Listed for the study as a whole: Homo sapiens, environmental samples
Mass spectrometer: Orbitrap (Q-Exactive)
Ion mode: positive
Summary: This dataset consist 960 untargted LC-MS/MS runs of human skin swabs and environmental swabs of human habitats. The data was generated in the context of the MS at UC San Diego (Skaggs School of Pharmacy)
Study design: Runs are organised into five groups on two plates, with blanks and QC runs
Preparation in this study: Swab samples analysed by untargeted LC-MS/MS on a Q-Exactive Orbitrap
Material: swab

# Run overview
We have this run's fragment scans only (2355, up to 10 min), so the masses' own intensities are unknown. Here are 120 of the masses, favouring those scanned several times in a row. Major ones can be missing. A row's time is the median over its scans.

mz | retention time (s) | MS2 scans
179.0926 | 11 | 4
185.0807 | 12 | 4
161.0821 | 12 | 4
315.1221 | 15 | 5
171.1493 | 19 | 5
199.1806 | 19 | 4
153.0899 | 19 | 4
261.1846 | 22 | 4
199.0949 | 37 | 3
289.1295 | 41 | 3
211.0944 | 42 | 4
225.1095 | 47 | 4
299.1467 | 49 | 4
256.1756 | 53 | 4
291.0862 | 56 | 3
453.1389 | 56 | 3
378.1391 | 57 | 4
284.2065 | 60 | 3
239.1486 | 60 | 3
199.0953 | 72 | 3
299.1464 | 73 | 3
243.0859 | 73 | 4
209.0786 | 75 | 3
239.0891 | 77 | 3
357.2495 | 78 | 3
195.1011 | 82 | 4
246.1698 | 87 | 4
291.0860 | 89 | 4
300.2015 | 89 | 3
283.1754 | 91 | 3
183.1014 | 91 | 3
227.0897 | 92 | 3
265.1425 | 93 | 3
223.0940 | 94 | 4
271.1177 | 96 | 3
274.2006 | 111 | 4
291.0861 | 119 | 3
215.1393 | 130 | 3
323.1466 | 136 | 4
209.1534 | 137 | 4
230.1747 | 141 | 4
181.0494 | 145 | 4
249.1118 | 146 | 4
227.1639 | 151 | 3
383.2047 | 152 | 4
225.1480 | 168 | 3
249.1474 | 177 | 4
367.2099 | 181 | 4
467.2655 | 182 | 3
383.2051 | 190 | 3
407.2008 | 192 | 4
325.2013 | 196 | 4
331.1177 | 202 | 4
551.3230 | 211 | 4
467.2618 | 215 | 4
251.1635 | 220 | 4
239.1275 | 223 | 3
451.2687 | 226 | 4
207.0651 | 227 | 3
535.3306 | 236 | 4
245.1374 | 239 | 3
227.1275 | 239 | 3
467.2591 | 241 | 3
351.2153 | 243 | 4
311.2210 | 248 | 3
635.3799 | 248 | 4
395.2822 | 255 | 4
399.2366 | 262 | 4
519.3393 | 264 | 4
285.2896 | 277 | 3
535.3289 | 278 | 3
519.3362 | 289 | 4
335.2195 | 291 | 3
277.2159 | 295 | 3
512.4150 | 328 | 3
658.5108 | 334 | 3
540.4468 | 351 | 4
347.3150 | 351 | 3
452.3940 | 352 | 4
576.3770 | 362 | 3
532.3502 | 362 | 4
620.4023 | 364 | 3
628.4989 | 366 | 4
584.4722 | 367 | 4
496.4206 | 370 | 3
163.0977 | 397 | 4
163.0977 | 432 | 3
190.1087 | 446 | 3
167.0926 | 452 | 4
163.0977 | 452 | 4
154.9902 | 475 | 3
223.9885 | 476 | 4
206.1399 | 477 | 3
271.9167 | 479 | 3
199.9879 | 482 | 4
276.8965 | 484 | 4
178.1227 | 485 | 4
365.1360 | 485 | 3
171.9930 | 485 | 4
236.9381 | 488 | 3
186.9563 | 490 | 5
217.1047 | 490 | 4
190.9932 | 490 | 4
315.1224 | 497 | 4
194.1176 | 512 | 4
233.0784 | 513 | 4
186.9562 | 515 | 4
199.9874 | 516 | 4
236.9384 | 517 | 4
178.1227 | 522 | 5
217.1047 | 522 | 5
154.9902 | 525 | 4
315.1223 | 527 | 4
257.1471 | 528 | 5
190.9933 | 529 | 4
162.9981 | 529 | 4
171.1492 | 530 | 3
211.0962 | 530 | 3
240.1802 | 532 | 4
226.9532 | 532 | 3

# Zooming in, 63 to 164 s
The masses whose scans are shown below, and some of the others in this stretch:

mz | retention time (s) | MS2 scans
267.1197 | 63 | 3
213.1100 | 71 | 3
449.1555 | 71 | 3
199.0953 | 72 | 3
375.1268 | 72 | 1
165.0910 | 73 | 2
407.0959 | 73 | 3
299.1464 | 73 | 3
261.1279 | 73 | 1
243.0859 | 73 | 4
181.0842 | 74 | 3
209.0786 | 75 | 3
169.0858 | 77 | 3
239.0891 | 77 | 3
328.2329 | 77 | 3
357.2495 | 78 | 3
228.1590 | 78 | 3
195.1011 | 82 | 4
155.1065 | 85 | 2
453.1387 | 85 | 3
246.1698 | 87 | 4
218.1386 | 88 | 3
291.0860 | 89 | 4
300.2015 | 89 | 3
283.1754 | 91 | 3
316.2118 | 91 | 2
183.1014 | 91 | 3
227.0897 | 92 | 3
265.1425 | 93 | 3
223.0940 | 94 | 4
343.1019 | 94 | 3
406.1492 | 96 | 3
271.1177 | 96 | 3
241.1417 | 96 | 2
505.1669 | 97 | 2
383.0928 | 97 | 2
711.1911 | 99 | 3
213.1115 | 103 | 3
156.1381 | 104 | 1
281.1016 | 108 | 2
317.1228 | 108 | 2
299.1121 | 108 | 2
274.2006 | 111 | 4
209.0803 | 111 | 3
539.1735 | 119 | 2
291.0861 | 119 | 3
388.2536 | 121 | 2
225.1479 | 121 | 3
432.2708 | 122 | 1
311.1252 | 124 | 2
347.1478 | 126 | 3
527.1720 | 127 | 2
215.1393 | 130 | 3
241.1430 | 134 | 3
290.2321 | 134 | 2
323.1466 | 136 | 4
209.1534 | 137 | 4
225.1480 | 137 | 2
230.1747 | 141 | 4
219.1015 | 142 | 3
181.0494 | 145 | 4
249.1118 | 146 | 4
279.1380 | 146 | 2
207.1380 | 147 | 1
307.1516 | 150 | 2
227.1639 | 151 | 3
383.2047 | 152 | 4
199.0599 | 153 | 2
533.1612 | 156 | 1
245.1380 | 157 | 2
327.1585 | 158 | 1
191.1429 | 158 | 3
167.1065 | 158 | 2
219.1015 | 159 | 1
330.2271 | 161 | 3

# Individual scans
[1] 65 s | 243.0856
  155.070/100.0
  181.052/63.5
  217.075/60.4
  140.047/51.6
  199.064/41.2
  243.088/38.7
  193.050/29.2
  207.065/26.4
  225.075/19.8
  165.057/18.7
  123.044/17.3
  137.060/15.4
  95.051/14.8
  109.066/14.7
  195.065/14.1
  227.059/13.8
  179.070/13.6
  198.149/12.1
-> Tentatively 2,3-dihydroxy-1-(4-hydroxy-3,5-dimethoxyphenyl)propan-1-one, COc1cc(C(=O)C(O)CO)cc(OC)c1O (C11H14O6, [M+H]+). Confidence 0.57.
Chance of each structure for C11H14O6 [M+H]+: 2,3-dihydroxy-1-(4-hydroxy-3,5-dimethoxyphenyl)propan-1-one, COc1cc(C(=O)C(O)CO)cc(OC)c1O 57%; methyl 2-hydroxy-2-(4-hydroxy-3,5-dimethoxyphenyl)acetate, COC(=O)C(O)c1cc(OC)c(O)c(OC)c1 4%; syringylglycerol, COc1cc(C(=O)OCCO)cc(OC)c1O 3%; none of these 36%
Peaks: 123.044 C7H7O2+ (C4H8O4 lost); 137.060 C8H9O2+ (C3H6O4 lost); 140.047 C7H8O3+•; 155.070 C8H11O3+ (C3H4O3 lost); 179.070 C10H11O3+ (CH2O2 + H2O lost); 193.050 C10H9O4+; 195.065 C10H11O4+ (CH4O2 lost); 207.065 C11H11O4+ (2 H2O lost); 225.075 C11H13O5+ (H2O lost); 243.088 C11H15O6+ precursor

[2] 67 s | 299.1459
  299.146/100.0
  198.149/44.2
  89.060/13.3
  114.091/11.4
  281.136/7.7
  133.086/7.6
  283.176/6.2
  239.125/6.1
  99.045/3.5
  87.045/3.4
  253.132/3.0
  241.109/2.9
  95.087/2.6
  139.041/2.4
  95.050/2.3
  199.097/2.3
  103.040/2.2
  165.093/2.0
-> Best ion formula, uncertain: C13H24NaO6+. This scan alone may not settle the call.

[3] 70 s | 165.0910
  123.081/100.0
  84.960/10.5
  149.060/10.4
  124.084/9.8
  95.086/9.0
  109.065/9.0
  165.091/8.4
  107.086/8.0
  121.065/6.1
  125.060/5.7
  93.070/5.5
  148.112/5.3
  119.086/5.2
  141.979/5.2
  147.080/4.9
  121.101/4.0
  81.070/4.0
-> Composition C10H13O2+; not identified further. Confidence 1.00.
Peaks: 81.070 C6H9+ (C4H4O2 lost); 93.070 C7H9+ (C3H4O2 lost); 95.086 C7H11+ (C3H2O2 lost); 107.086 C8H11+ (C2H2O2 lost); 109.065 C7H9O+ (C3H4O lost); 119.086 C9H11+ (CH2O2 lost); 121.065 C8H9O+ (C2H4O lost); 121.101 C9H13+ (CO2 lost); 125.060 C7H9O2+ (C3H4 lost); 147.080 C10H11O+ (H2O lost); 149.060 C9H9O2+ (CH4 lost); 165.091 C10H13O2+ precursor

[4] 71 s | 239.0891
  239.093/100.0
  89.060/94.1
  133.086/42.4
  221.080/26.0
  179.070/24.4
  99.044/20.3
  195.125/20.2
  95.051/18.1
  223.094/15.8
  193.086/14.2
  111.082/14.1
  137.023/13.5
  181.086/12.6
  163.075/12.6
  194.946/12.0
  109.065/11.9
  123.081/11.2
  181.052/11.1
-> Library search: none. Ranked ion formulas (unconfirmed): C10H16NaO5+ 0.26. Neutral losses: H2O to 221.080. Small ions: 133.086 C6H13O3+, 109.065 C7H9O+, 99.044 C5H7O2+, 89.060 C4H9O2+.

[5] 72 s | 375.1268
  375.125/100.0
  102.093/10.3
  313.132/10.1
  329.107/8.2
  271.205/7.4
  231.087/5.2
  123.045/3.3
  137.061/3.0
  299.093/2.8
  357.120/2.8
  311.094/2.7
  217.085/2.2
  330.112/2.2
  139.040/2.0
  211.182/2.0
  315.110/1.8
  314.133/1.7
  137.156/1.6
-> Best ion formula, uncertain: C14H24NaO10+. This scan alone may not settle the call.

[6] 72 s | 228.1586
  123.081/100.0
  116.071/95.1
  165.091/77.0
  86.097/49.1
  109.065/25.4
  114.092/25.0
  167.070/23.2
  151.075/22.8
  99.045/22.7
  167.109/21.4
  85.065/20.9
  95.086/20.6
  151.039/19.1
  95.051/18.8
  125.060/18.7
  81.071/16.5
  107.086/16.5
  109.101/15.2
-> C12H22NO3+; most likely C12H21NO3 as [M+H]+. No structure assigned. Confidence 0.72.
Peaks: 81.071 C6H9+ (C6H13NO3 lost); 85.065 C5H9O+ (C7H13NO2 lost); 86.097 C5H12N+ (C7H10O3 lost); 95.086 C7H11+ (C5H11NO3 lost); 107.086 C8H11+ (C4H11NO3 lost); 109.065 C7H9O+ (C5H13NO2 lost); 109.101 C8H13+ (C4H9NO3 lost); 114.092 C6H12NO+ (C6H10O2 lost); 116.071 C5H10NO2+ (C7H12O lost); 125.060 C7H9O2+ (C5H13NO lost); 151.075 C9H11O2+; 165.091 C10H13O2+

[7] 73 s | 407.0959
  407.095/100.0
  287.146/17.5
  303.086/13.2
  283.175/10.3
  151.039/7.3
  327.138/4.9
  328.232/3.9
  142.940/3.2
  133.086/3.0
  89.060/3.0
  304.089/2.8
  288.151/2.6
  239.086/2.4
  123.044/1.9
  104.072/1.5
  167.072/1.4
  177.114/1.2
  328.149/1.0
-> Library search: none. Formula: undetermined. Small ions: 133.086 C6H13O3+, 123.044 C7H7O2+, 89.060 C4H9O2+.

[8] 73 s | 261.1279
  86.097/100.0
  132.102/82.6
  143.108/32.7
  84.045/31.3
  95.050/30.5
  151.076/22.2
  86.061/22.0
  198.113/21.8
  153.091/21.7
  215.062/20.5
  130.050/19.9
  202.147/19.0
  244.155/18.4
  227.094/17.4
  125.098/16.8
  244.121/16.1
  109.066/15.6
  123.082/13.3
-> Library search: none. Formula: undetermined. Small ions: 132.102 C6H14NO2+, 130.050 C5H8NO3+, 95.050 C6H7O+, 86.097 C5H12N+, 86.061 C4H8NO+, 84.045 C4H6NO+.

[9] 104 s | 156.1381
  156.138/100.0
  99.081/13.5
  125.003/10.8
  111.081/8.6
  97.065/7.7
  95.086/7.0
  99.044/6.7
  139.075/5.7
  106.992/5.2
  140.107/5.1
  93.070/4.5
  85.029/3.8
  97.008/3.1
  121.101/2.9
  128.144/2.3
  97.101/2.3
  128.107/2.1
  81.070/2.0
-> Composition C9H18NO+; not identified further. Confidence 0.94.
Peaks: 81.070 C6H9+ (C3H9NO lost); 93.070 C7H9+; 95.086 C7H11+ (C2H7NO lost); 97.065 C6H9O+ (C3H9N lost); 97.101 C7H13+ (C2H5NO lost); 99.081 C6H11O+ (C3H7N lost); 111.081 C7H11O+ (C2H7N lost); 121.101 C9H13+ (H2O + NH3 lost); 128.107 C7H14NO+ (C2H4 lost); 128.144 C8H18N+ (CO lost); 140.107 C8H14NO+ (CH4 lost); 156.138 C9H18NO+ precursor

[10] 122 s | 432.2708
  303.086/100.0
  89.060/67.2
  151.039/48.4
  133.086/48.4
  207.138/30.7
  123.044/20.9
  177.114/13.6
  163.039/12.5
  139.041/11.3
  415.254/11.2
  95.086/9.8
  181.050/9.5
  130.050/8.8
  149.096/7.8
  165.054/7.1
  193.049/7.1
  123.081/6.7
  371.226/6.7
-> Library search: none. Formula: undetermined. Small ions: 149.096 C10H13O+, 133.086 C6H13O3+, 130.050 C5H8NO3+, 123.044 C7H7O2+, 95.086 C7H11+, 89.060 C4H9O2+.

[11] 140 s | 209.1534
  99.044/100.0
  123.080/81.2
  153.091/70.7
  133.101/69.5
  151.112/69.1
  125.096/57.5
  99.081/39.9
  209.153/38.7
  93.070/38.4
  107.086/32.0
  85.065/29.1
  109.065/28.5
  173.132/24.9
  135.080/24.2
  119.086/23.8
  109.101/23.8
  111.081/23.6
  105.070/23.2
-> Composition C13H21O2+; not identified further. Confidence 1.00.
Peaks: 85.065 C5H9O+ (C8H12O lost); 93.070 C7H9+ (C6H12O2 lost); 99.044 C5H7O2+ (C8H14 lost); 99.081 C6H11O+ (C7H10O lost); 105.070 C8H9+ (C5H12O2 lost); 107.086 C8H11+ (C5H10O2 lost); 109.065 C7H9O+ (C6H12O lost); 109.101 C8H13+ (C5H8O2 lost); 111.081 C7H11O+ (C6H10O lost); 119.086 C9H11+ (C4H10O2 lost); 133.101 C10H13+ (C3H8O2 lost); 135.080 C9H11O+ (C4H10O lost); 151.112 C10H15O+ (C3H6O lost); 153.091 C9H13O2+ (C4H8 lost); 173.132 C13H17+ (2 H2O lost); 209.153 C13H21O2+ precursor

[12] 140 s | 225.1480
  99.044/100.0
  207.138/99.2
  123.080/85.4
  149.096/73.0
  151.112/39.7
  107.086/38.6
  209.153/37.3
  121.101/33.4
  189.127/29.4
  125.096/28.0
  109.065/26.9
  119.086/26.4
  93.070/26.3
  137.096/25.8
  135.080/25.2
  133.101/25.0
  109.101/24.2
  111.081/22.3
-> C13H21O3+; most likely C13H20O3 as [M+H]+. No structure assigned. Confidence 0.87.
Peaks: 93.070 C7H9+ (C6H12O3 lost); 99.044 C5H7O2+ (C8H14O lost); 107.086 C8H11+ (C5H10O3 lost); 109.065 C7H9O+ (C6H12O2 lost); 109.101 C8H13+ (C5H8O3 lost); 111.081 C7H11O+ (C6H10O2 lost); 119.086 C9H11+ (C4H10O3 lost); 121.101 C9H13+ (C4H8O3 lost); 133.101 C10H13+ (C3H8O3 lost); 135.080 C9H11O+ (C4H10O2 lost); 137.096 C9H13O+ (C4H8O2 lost); 149.096 C10H13O+ (C3H8O2 lost); 151.112 C10H15O+ (C3H6O2 lost); 189.127 C13H17O+ (2 H2O lost); 207.138 C13H19O2+ (H2O lost)

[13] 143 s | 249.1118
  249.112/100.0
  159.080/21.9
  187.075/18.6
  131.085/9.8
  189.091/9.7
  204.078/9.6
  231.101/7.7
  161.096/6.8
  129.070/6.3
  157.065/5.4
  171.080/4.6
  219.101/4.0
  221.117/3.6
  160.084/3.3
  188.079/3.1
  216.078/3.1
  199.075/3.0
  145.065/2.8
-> Composition C14H17O4+; not identified further. Confidence 1.00.
Peaks: 129.070 C10H9+ (C4H8O4 lost); 131.085 C10H11+ (C4H6O4 lost); 145.065 C10H9O+ (C4H8O3 lost); 157.065 C11H9O+ (C3H8O3 lost); 159.080 C11H11O+ (C3H6O3 lost); 161.096 C11H13O+ (C3H4O3 lost); 171.080 C12H11O+ (C2H6O3 lost); 187.075 C12H11O2+ (C2H6O2 lost); 189.091 C12H13O2+ (C2H4O2 lost); 199.075 C13H11O2+; 204.078 C12H12O3+•; 216.078 C13H12O3+•; 219.101 C13H15O3+ (CH2O lost); 221.117 C13H17O3+ (CO lost); 231.101 C14H15O3+ (H2O lost); 249.112 C14H17O4+ precursor

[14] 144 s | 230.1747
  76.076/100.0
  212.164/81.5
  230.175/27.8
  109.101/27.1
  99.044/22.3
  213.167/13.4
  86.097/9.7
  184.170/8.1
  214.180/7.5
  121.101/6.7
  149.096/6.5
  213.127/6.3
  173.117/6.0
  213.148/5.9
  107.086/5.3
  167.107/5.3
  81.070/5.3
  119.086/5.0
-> C12H24NO3+; most likely C12H23NO3 as [M+H]+. No structure assigned. Confidence 0.85.
Peaks: 76.076 C3H10NO+ (C9H14O2 lost); 81.070 C6H9+ (C6H15NO3 lost); 86.097 C5H12N+ (C7H12O3 lost); 99.044 C5H7O2+ (C7H17NO lost); 107.086 C8H11+; 109.101 C8H13+ (C4H11NO3 lost); 119.086 C9H11+; 121.101 C9H13+; 149.096 C10H13O+; 167.107 C10H15O2+; 173.117 C9H17O3+ (C3H7N lost); 184.170 C11H22NO+ (CH2O2 lost); 212.164 C12H22NO2+ (H2O lost); 213.148 C12H21O3+ (NH3 lost); 230.175 C12H24NO3+ precursor

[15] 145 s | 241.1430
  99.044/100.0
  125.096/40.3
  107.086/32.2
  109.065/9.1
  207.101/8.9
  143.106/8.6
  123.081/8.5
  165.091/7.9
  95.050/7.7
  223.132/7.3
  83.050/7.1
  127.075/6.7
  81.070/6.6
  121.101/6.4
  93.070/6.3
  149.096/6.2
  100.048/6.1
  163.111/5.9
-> C13H21O4+; most likely C13H20O4 as [M+H]+. No structure assigned. Confidence 0.84.
Chance of each structure for C13H20O4 [M+H]+: 6,6-dimethylundecane-2,5,7,10-tetrone, CC(=O)CCC(=O)C(C)(C)C(=O)CCC(C)=O (in silico) 13%; tridecane-2,5,9,12-tetrone, CC(=O)CCC(=O)CCCC(=O)CCC(C)=O 8%; CC12CCC3(OO1)C(C)(C)CCC(=O)C3(C)O2 3%; none of these 76%
Peaks: 81.070 C6H9+ (C7H12O4 lost); 83.050 C5H7O+ (C8H14O3 lost); 93.070 C7H9+ (C6H12O4 lost); 95.050 C6H7O+ (C7H14O3 lost); 99.044 C5H7O2+ (C8H14O2 lost); 107.086 C8H11+ (C5H10O4 lost); 109.065 C7H9O+ (C6H12O3 lost); 121.101 C9H13+ (C4H8O4 lost); 127.075 C7H11O2+ (C6H10O2 lost); 143.106 C8H15O2+ (C5H6O2 lost); 149.096 C10H13O+ (C3H8O3 lost); 163.111 C11H15O+ (C2H6O3 lost); 165.091 C10H13O2+ (C3H8O2 lost); 207.101 C12H15O3+; 223.132 C13H19O3+ (H2O lost)

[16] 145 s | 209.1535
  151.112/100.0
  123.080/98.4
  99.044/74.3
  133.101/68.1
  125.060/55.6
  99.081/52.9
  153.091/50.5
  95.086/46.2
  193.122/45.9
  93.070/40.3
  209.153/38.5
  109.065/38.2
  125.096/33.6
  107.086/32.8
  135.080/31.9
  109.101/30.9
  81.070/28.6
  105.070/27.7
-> Composition C13H21O2+; not identified further. Confidence 1.00.
Peaks: 81.070 C6H9+ (C7H12O2 lost); 93.070 C7H9+ (C6H12O2 lost); 95.086 C7H11+ (C6H10O2 lost); 99.044 C5H7O2+ (C8H14 lost); 99.081 C6H11O+ (C7H10O lost); 105.070 C8H9+ (C5H12O2 lost); 107.086 C8H11+ (C5H10O2 lost); 109.065 C7H9O+ (C6H12O lost); 109.101 C8H13+ (C5H8O2 lost); 125.060 C7H9O2+ (C6H12 lost); 133.101 C10H13+ (C3H8O2 lost); 135.080 C9H11O+ (C4H10O lost); 151.112 C10H15O+ (C3H6O lost); 153.091 C9H13O2+ (C4H8 lost); 193.122 C12H17O2+ (CH4 lost); 209.153 C13H21O2+ precursor

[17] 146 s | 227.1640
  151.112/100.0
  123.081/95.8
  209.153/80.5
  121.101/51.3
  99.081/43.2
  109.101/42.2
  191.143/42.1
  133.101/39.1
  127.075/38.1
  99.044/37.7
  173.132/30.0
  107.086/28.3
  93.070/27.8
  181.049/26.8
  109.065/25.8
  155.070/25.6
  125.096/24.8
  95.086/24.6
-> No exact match. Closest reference: 7-methylidene-10-oxo-4-propan-2-ylundec-5-enoic acid, C=C(C=CC(CCC(=O)O)C(C)C)CCC(C)=O ([M+H]+ 253.1798), shifted by -26.0157 (-C2H2). So [M+H]+ of C13H22O3. The scaffold is a hypothesis.
Peaks: 93.070 C7H9+ (C6H14O3 lost); 95.086 C7H11+ (C6H12O3 lost); 99.044 C5H7O2+ (C8H16O lost); 107.086 C8H11+ (C5H12O3 lost); 109.065 C7H9O+ (C6H14O2 lost); 109.101 C8H13+ (C5H10O3 lost); 121.101 C9H13+ (C4H10O3 lost); 127.075 C7H11O2+ (C6H12O lost); 133.101 C10H13+; 151.112 C10H15O+ (C3H8O2 lost); 173.132 C13H17+ (3 H2O lost); 191.143 C13H19O+ (2 H2O lost); 209.153 C13H21O2+ (H2O lost)

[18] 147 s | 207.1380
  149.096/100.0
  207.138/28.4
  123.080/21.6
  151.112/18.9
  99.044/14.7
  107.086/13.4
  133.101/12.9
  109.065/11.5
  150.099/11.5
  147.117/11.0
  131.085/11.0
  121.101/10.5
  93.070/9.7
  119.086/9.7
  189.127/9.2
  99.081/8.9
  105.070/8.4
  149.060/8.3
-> Composition C13H19O2+; not identified further. May be an in-source fragment. Confidence 1.00.
Peaks: 93.070 C7H9+ (C6H10O2 lost); 99.044 C5H7O2+ (C8H12 lost); 99.081 C6H11O+ (C7H8O lost); 105.070 C8H9+ (C5H10O2 lost); 107.086 C8H11+ (C5H8O2 lost); 109.065 C7H9O+ (C6H10O lost); 119.086 C9H11+ (C4H8O2 lost); 121.101 C9H13+ (C4H6O2 lost); 131.085 C10H11+ (C3H8O2 lost); 133.101 C10H13+ (C3H6O2 lost); 147.117 C11H15+ (C2H4O2 lost); 149.060 C9H9O2+ (C4H10 lost); 149.096 C10H13O+ (C3H6O lost); 151.112 C10H15O+ (C3H4O lost); 189.127 C13H17O+ (H2O lost); 207.138 C13H19O2+ precursor

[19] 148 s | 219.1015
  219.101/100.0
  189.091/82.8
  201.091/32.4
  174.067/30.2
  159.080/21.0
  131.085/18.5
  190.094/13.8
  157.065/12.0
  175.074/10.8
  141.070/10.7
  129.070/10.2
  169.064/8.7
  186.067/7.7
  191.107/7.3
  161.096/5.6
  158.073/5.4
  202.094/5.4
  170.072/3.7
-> Composition C13H15O3+; not identified further. Confidence 1.00.
Peaks: 129.070 C10H9+ (C3H6O3 lost); 131.085 C10H11+ (C3H4O3 lost); 141.070 C11H9+ (C2H6O3 lost); 157.065 C11H9O+ (C2H6O2 lost); 159.080 C11H11O+ (C2H4O2 lost); 161.096 C11H13O+ (C2H2O2 lost); 169.064 C12H9O+; 174.067 C11H10O2+•; 175.074 C11H11O2+ (C2H4O lost); 189.091 C12H13O2+ (CH2O lost); 191.107 C12H15O2+ (CO lost); 201.091 C13H13O2+ (H2O lost); 219.101 C13H15O3+ precursor

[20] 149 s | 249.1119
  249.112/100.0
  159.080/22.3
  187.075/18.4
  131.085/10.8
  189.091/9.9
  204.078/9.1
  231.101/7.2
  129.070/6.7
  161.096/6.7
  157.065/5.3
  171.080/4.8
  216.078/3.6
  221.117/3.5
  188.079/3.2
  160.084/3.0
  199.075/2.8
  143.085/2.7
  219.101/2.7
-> Composition C14H17O4+; not identified further. Confidence 1.00.
Peaks: 129.070 C10H9+ (C4H8O4 lost); 131.085 C10H11+ (C4H6O4 lost); 143.085 C11H11+ (C3H6O4 lost); 157.065 C11H9O+ (C3H8O3 lost); 159.080 C11H11O+ (C3H6O3 lost); 161.096 C11H13O+ (C3H4O3 lost); 171.080 C12H11O+ (C2H6O3 lost); 187.075 C12H11O2+ (C2H6O2 lost); 189.091 C12H13O2+ (C2H4O2 lost); 199.075 C13H11O2+; 204.078 C12H12O3+•; 216.078 C13H12O3+•; 219.101 C13H15O3+ (CH2O lost); 221.117 C13H17O3+ (CO lost); 231.101 C14H15O3+ (H2O lost); 249.112 C14H17O4+ precursor

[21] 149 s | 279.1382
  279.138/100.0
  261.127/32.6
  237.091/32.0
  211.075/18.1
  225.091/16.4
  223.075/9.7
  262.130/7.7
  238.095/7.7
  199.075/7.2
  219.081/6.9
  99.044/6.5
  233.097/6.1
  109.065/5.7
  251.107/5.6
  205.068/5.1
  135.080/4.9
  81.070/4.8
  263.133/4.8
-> Composition C19H19O2+; not identified further. Confidence 1.00.
Peaks: 81.070 C6H9+ (C13H10O2 lost); 99.044 C5H7O2+ (C14H12 lost); 109.065 C7H9O+ (C12H10O lost); 135.080 C9H11O+ (C10H8O lost); 199.075 C13H11O2+ (C6H8 lost); 211.075 C14H11O2+ (C5H8 lost); 219.081 C16H11O+ (C3H8O lost); 223.075 C15H11O2+ (C4H8 lost); 225.091 C15H13O2+ (C4H6 lost); 233.097 C17H13O+ (C2H6O lost); 237.091 C16H13O2+ (C3H6 lost); 251.107 C17H15O2+ (C2H4 lost); 261.127 C19H17O+ (H2O lost); 279.138 C19H19O2+ precursor

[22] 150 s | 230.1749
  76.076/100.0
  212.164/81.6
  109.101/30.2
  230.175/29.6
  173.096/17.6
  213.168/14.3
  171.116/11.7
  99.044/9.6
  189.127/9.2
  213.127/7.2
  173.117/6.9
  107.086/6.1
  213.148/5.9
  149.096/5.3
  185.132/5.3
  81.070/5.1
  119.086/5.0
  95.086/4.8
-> C12H24NO3+; most likely C12H23NO3 as [M+H]+. No structure assigned. Confidence 0.85.
Peaks: 76.076 C3H10NO+ (C9H14O2 lost); 81.070 C6H9+ (C6H15NO3 lost); 95.086 C7H11+ (C5H13NO3 lost); 99.044 C5H7O2+ (C7H17NO lost); 107.086 C8H11+; 109.101 C8H13+ (C4H11NO3 lost); 119.086 C9H11+; 149.096 C10H13O+; 173.117 C9H17O3+ (C3H7N lost); 212.164 C12H22NO2+ (H2O lost); 213.148 C12H21O3+ (NH3 lost); 230.175 C12H24NO3+ precursor

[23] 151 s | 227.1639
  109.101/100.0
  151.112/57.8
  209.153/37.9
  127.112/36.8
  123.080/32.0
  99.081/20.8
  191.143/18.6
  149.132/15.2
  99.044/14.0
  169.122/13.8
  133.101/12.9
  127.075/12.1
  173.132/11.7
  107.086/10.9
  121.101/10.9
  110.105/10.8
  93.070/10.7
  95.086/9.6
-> Level 3: related to the [M+H]+ ion of 7-methylidene-10-oxo-4-propan-2-ylundec-5-enoic acid, C=C(C=CC(CCC(=O)O)C(C)C)CCC(C)=O, with -C2H2 (-26.0157 Da). Formula C13H22O3, [M+H]+. The formula is firmer than the structure.
Peaks: 93.070 C7H9+ (C6H14O3 lost); 95.086 C7H11+ (C6H12O3 lost); 99.044 C5H7O2+ (C8H16O lost); 107.086 C8H11+ (C5H12O3 lost); 109.101 C8H13+ (C5H10O3 lost); 121.101 C9H13+ (C4H10O3 lost); 127.075 C7H11O2+ (C6H12O lost); 127.112 C8H15O+ (C5H8O2 lost); 133.101 C10H13+; 149.132 C11H17+ (C2H6O3 lost); 151.112 C10H15O+ (C3H8O2 lost); 169.122 C10H17O2+ (C3H6O lost); 173.132 C13H17+ (3 H2O lost); 191.143 C13H19O+ (2 H2O lost); 209.153 C13H21O2+ (H2O lost)

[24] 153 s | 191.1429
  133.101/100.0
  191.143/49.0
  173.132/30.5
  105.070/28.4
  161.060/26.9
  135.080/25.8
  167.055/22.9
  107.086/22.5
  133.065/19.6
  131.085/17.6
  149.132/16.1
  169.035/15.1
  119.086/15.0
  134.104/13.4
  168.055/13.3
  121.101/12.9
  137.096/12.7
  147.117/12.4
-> Composition C13H19O+; not identified further. Confidence 1.00.
Chance of each structure for C13H18O [M+H]+: 4-(2,6,6-trimethylcyclohex-2-en-1-ylidene)but-3-en-2-one, CC(=O)C=C=C1C(C)=CCCC1(C)C 11%; 4-(2,4,4-trimethylcyclohexa-1,5-dien-1-yl)but-3-en-2-one, CC(=O)C=CC1=C(C)CC(C)(C)C=C1 4%; none of these 85%
Peaks: 105.070 C8H9+ (C5H10O lost); 107.086 C8H11+ (C5H8O lost); 119.086 C9H11+ (C4H8O lost); 121.101 C9H13+ (C4H6O lost); 131.085 C10H11+ (C3H8O lost); 133.065 C9H9O+ (C4H10 lost); 133.101 C10H13+ (C3H6O lost); 135.080 C9H11O+ (C4H8 lost); 137.096 C9H13O+ (C4H6 lost); 147.117 C11H15+ (C2H4O lost); 149.132 C11H17+ (C2H2O lost); 173.132 C13H17+ (H2O lost); 191.143 C13H19O+ precursor

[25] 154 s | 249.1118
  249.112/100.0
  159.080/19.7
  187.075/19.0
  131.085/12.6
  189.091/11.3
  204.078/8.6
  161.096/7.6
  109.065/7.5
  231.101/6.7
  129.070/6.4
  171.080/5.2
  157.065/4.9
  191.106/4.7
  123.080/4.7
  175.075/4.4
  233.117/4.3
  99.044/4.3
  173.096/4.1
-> Composition C14H17O4+; not identified further. Confidence 1.00.
Peaks: 99.044 C5H7O2+ (C9H10O2 lost); 109.065 C7H9O+ (C7H8O3 lost); 129.070 C10H9+ (C4H8O4 lost); 131.085 C10H11+ (C4H6O4 lost); 157.065 C11H9O+ (C3H8O3 lost); 159.080 C11H11O+ (C3H6O3 lost); 161.096 C11H13O+ (C3H4O3 lost); 171.080 C12H11O+ (C2H6O3 lost); 173.096 C12H13O+ (C2H4O3 lost); 175.075 C11H11O2+ (C3H6O2 lost); 187.075 C12H11O2+ (C2H6O2 lost); 189.091 C12H13O2+ (C2H4O2 lost); 191.106 C12H15O2+ (C2H2O2 lost); 204.078 C12H12O3+•; 231.101 C14H15O3+ (H2O lost); 249.112 C14H17O4+ precursor

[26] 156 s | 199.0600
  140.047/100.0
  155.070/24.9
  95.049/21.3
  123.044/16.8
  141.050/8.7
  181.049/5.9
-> Level 2: Syringic acid | C9H10O5 | [M+H]+ | COc1cc(C(=O)O)cc(OC)c1O. (Benzenoids / Benzene and substituted derivatives).
Peaks: 95.049 C6H7O+ (C3H4O4 lost); 123.044 C7H7O2+ (C2H4O3 lost); 140.047 C7H8O3+•; 155.070 C8H11O3+ (CO2 lost); 181.049 C9H9O4+ (H2O lost)

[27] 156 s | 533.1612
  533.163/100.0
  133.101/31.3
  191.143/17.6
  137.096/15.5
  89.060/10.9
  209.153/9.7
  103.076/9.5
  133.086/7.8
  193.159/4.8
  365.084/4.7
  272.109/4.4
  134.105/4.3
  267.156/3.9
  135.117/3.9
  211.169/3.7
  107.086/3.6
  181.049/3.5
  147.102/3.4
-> C24H30NaO12+; most likely C24H30O12 as [M+Na]+. No structure assigned. Confidence 0.95. Likely class: Tannins.
Peaks: 89.060 C4H9O2+; 103.076 C5H11O2+; 107.086 C8H11+; 133.086 C6H13O3+; 133.101 C10H13+; 135.117 C10H15+; 137.096 C9H13O+; 147.102 C7H15O3+; 181.049 C9H9O4+; 191.143 C13H19O+; 193.159 C13H21O+; 209.153 C13H21O2+; 211.169 C13H23O2+; 267.156 C13H24NaO4+; 365.084 C15H18NaO9+ (C9H12O3 lost); 533.163 C24H30NaO12+ precursor

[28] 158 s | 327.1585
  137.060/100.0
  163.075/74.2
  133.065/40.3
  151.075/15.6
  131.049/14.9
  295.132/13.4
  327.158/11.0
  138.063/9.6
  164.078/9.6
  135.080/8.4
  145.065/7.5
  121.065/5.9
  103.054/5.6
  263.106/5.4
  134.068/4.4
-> Composition C20H23O4+; not identified further. Confidence 1.00.
Peaks: 103.054 C8H7+; 121.065 C8H9O+; 131.049 C9H7O+ (C11H16O3 lost); 133.065 C9H9O+ (C11H14O3 lost); 135.080 C9H11O+ (C11H12O3 lost); 137.060 C8H9O2+ (C12H14O2 lost); 145.065 C10H9O+ (C10H14O3 lost); 151.075 C9H11O2+ (C11H12O2 lost); 163.075 C10H11O2+ (C10H12O2 lost); 263.106 C18H15O2+; 295.132 C19H19O3+ (CH4O lost); 327.158 C20H23O4+ precursor

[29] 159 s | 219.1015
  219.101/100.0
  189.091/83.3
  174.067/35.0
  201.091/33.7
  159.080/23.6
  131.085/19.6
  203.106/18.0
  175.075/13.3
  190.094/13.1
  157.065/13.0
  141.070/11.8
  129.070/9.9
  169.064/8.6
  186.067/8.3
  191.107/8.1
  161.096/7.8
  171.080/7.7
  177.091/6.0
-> Composition C13H15O3+; not identified further. Confidence 1.00.
Peaks: 129.070 C10H9+ (C3H6O3 lost); 131.085 C10H11+ (C3H4O3 lost); 141.070 C11H9+ (C2H6O3 lost); 157.065 C11H9O+ (C2H6O2 lost); 159.080 C11H11O+ (C2H4O2 lost); 161.096 C11H13O+ (C2H2O2 lost); 169.064 C12H9O+; 171.080 C12H11O+ (CH4O2 lost); 174.067 C11H10O2+•; 175.075 C11H11O2+ (C2H4O lost); 177.091 C11H13O2+ (C2H2O lost); 189.091 C12H13O2+ (CH2O lost); 191.107 C12H15O2+ (CO lost); 201.091 C13H13O2+ (H2O lost); 219.101 C13H15O3+ precursor

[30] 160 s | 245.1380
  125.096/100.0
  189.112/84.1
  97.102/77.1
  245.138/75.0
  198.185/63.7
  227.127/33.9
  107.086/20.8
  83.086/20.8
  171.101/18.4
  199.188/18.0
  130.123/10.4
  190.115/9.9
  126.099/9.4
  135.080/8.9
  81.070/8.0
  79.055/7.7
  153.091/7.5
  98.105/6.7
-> Composition C12H21O5+; not identified further. Confidence 0.99.
Peaks: 79.055 C6H7+ (C6H14O5 lost); 81.070 C6H9+ (C6H12O5 lost); 83.086 C6H11+ (C6H10O5 lost); 97.102 C7H13+ (C5H8O5 lost); 107.086 C8H11+ (C4H10O5 lost); 135.080 C9H11O+; 153.091 C9H13O2+ (C3H8O3 lost); 171.101 C9H15O3+ (C3H6O2 lost); 189.112 C9H17O4+ (C3H4O lost); 227.127 C12H19O4+ (H2O lost); 245.138 C12H21O5+ precursor

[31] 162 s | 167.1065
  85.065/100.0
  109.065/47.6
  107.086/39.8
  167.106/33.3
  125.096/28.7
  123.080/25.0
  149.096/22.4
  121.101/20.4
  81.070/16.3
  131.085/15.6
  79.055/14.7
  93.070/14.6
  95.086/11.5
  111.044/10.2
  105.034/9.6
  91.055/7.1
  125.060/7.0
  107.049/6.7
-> Composition C10H15O2+; not identified further. Confidence 1.00.
Peaks: 79.055 C6H7+ (C4H8O2 lost); 81.070 C6H9+ (C4H6O2 lost); 85.065 C5H9O+ (C5H6O lost); 91.055 C7H7+ (C3H8O2 lost); 93.070 C7H9+ (C3H6O2 lost); 95.086 C7H11+ (C3H4O2 lost); 105.034 C7H5O+; 107.049 C7H7O+ (C3H8O lost); 107.086 C8H11+ (C2H4O2 lost); 109.065 C7H9O+ (C3H6O lost); 111.044 C6H7O2+ (C4H8 lost); 121.101 C9H13+ (CH2O2 lost); 125.060 C7H9O2+ (C3H6 lost); 131.085 C10H11+ (2 H2O lost); 149.096 C10H13O+ (H2O lost); 167.106 C10H15O2+ precursor

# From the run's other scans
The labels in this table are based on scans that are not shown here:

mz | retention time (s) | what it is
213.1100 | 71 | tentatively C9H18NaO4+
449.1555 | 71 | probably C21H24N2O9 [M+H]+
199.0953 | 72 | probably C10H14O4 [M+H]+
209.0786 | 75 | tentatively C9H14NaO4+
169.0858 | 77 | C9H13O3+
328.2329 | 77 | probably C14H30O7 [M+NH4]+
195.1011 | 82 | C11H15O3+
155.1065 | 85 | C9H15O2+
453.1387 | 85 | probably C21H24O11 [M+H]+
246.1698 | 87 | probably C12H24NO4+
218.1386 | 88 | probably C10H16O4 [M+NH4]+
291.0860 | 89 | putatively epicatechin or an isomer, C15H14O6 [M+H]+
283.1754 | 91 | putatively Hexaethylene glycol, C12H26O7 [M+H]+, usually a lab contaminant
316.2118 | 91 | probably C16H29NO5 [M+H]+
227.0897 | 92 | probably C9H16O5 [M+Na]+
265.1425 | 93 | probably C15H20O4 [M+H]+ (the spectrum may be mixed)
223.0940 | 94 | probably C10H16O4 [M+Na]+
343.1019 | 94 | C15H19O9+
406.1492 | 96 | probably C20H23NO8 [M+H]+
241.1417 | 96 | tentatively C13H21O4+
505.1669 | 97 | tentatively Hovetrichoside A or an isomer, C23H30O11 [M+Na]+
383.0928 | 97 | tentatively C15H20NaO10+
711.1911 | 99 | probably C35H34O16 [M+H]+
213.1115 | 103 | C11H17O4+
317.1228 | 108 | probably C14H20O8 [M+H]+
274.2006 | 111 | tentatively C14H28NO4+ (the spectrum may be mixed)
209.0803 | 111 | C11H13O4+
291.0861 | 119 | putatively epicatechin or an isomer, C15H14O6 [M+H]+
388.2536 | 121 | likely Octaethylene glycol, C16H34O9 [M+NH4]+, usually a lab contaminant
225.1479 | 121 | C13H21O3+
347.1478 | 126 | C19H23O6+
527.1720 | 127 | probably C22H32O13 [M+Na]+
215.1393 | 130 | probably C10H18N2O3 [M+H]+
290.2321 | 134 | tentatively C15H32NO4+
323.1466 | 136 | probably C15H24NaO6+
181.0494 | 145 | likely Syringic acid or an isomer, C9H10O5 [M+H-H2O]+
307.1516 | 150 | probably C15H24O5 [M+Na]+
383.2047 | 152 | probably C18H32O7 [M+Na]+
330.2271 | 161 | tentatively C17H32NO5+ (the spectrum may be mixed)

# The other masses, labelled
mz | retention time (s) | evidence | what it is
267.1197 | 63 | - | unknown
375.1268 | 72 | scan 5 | tentatively C14H24NaO10+
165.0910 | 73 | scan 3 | C10H13O2+
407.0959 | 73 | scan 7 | unknown
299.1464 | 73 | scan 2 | tentatively C13H24NaO6+
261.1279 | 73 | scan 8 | unknown
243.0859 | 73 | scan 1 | tentatively 2,3-dihydroxy-1-(4-hydroxy-3,5-dimethoxyphenyl)propan-1-one, C11H14O6 [M+H]+
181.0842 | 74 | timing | probably [M+H-H2O]+ of the molecule that gives 199.0953 (C10H14O4)
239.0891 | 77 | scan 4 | unknown
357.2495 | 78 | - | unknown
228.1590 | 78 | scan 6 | probably C12H21NO3 [M+H]+
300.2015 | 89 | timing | probably [M+NH4]+ of the molecule that gives 283.1754 (putatively Hexaethylene glycol), usually a lab contaminant
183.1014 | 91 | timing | probably [M+H-H2O]+ of the molecule that gives 218.1386 (C10H16O4)
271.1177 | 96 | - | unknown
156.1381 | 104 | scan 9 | C9H18NO+
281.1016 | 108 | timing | probably [M+H-2H2O]+ of the molecule that gives 317.1228 (C14H20O8)
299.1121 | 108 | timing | probably [M+H-H2O]+ of the molecule that gives 317.1228 (C14H20O8)
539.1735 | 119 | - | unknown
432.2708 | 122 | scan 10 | unknown
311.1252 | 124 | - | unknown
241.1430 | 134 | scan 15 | probably C13H20O4 [M+H]+
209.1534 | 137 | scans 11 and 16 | C13H21O2+
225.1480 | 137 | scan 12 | probably C13H20O3 [M+H]+
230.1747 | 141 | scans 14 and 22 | probably C12H23NO3 [M+H]+
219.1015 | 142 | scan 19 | C13H15O3+
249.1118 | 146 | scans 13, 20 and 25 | C14H17O4+
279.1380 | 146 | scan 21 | C19H19O2+
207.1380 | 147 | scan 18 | C13H19O2+
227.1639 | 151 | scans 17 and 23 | probably C13H22O3 [M+H]+
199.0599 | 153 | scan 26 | putatively Syringic acid, C9H10O5 [M+H]+
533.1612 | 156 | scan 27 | probably C24H30O12 [M+Na]+
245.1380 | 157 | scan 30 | C12H21O5+
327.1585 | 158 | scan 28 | C20H23O4+
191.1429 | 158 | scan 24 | C13H19O+
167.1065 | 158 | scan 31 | C10H15O2+
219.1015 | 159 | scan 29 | C13H15O3+

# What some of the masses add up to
- At 72 s, 2 masses probably come from one molecule, C10H14O4: 199.0953 [M+H]+ and 181.0842 [M+H-H2O]+.
- At 88 s, 2 masses probably come from one molecule, C10H16O4: 218.1386 [M+NH4]+ and 183.1014 [M+H-H2O]+.
- At 91 s, 2 masses probably come from one molecule, putatively Hexaethylene glycol (C12H26O7), usually a lab contaminant: 283.1754 [M+H]+ and 300.2015 [M+NH4]+.
- At 108 s, 3 masses probably come from one molecule, C14H20O8: 317.1228 [M+H]+, 299.1121 [M+H-H2O]+ and 281.1016 [M+H-2H2O]+.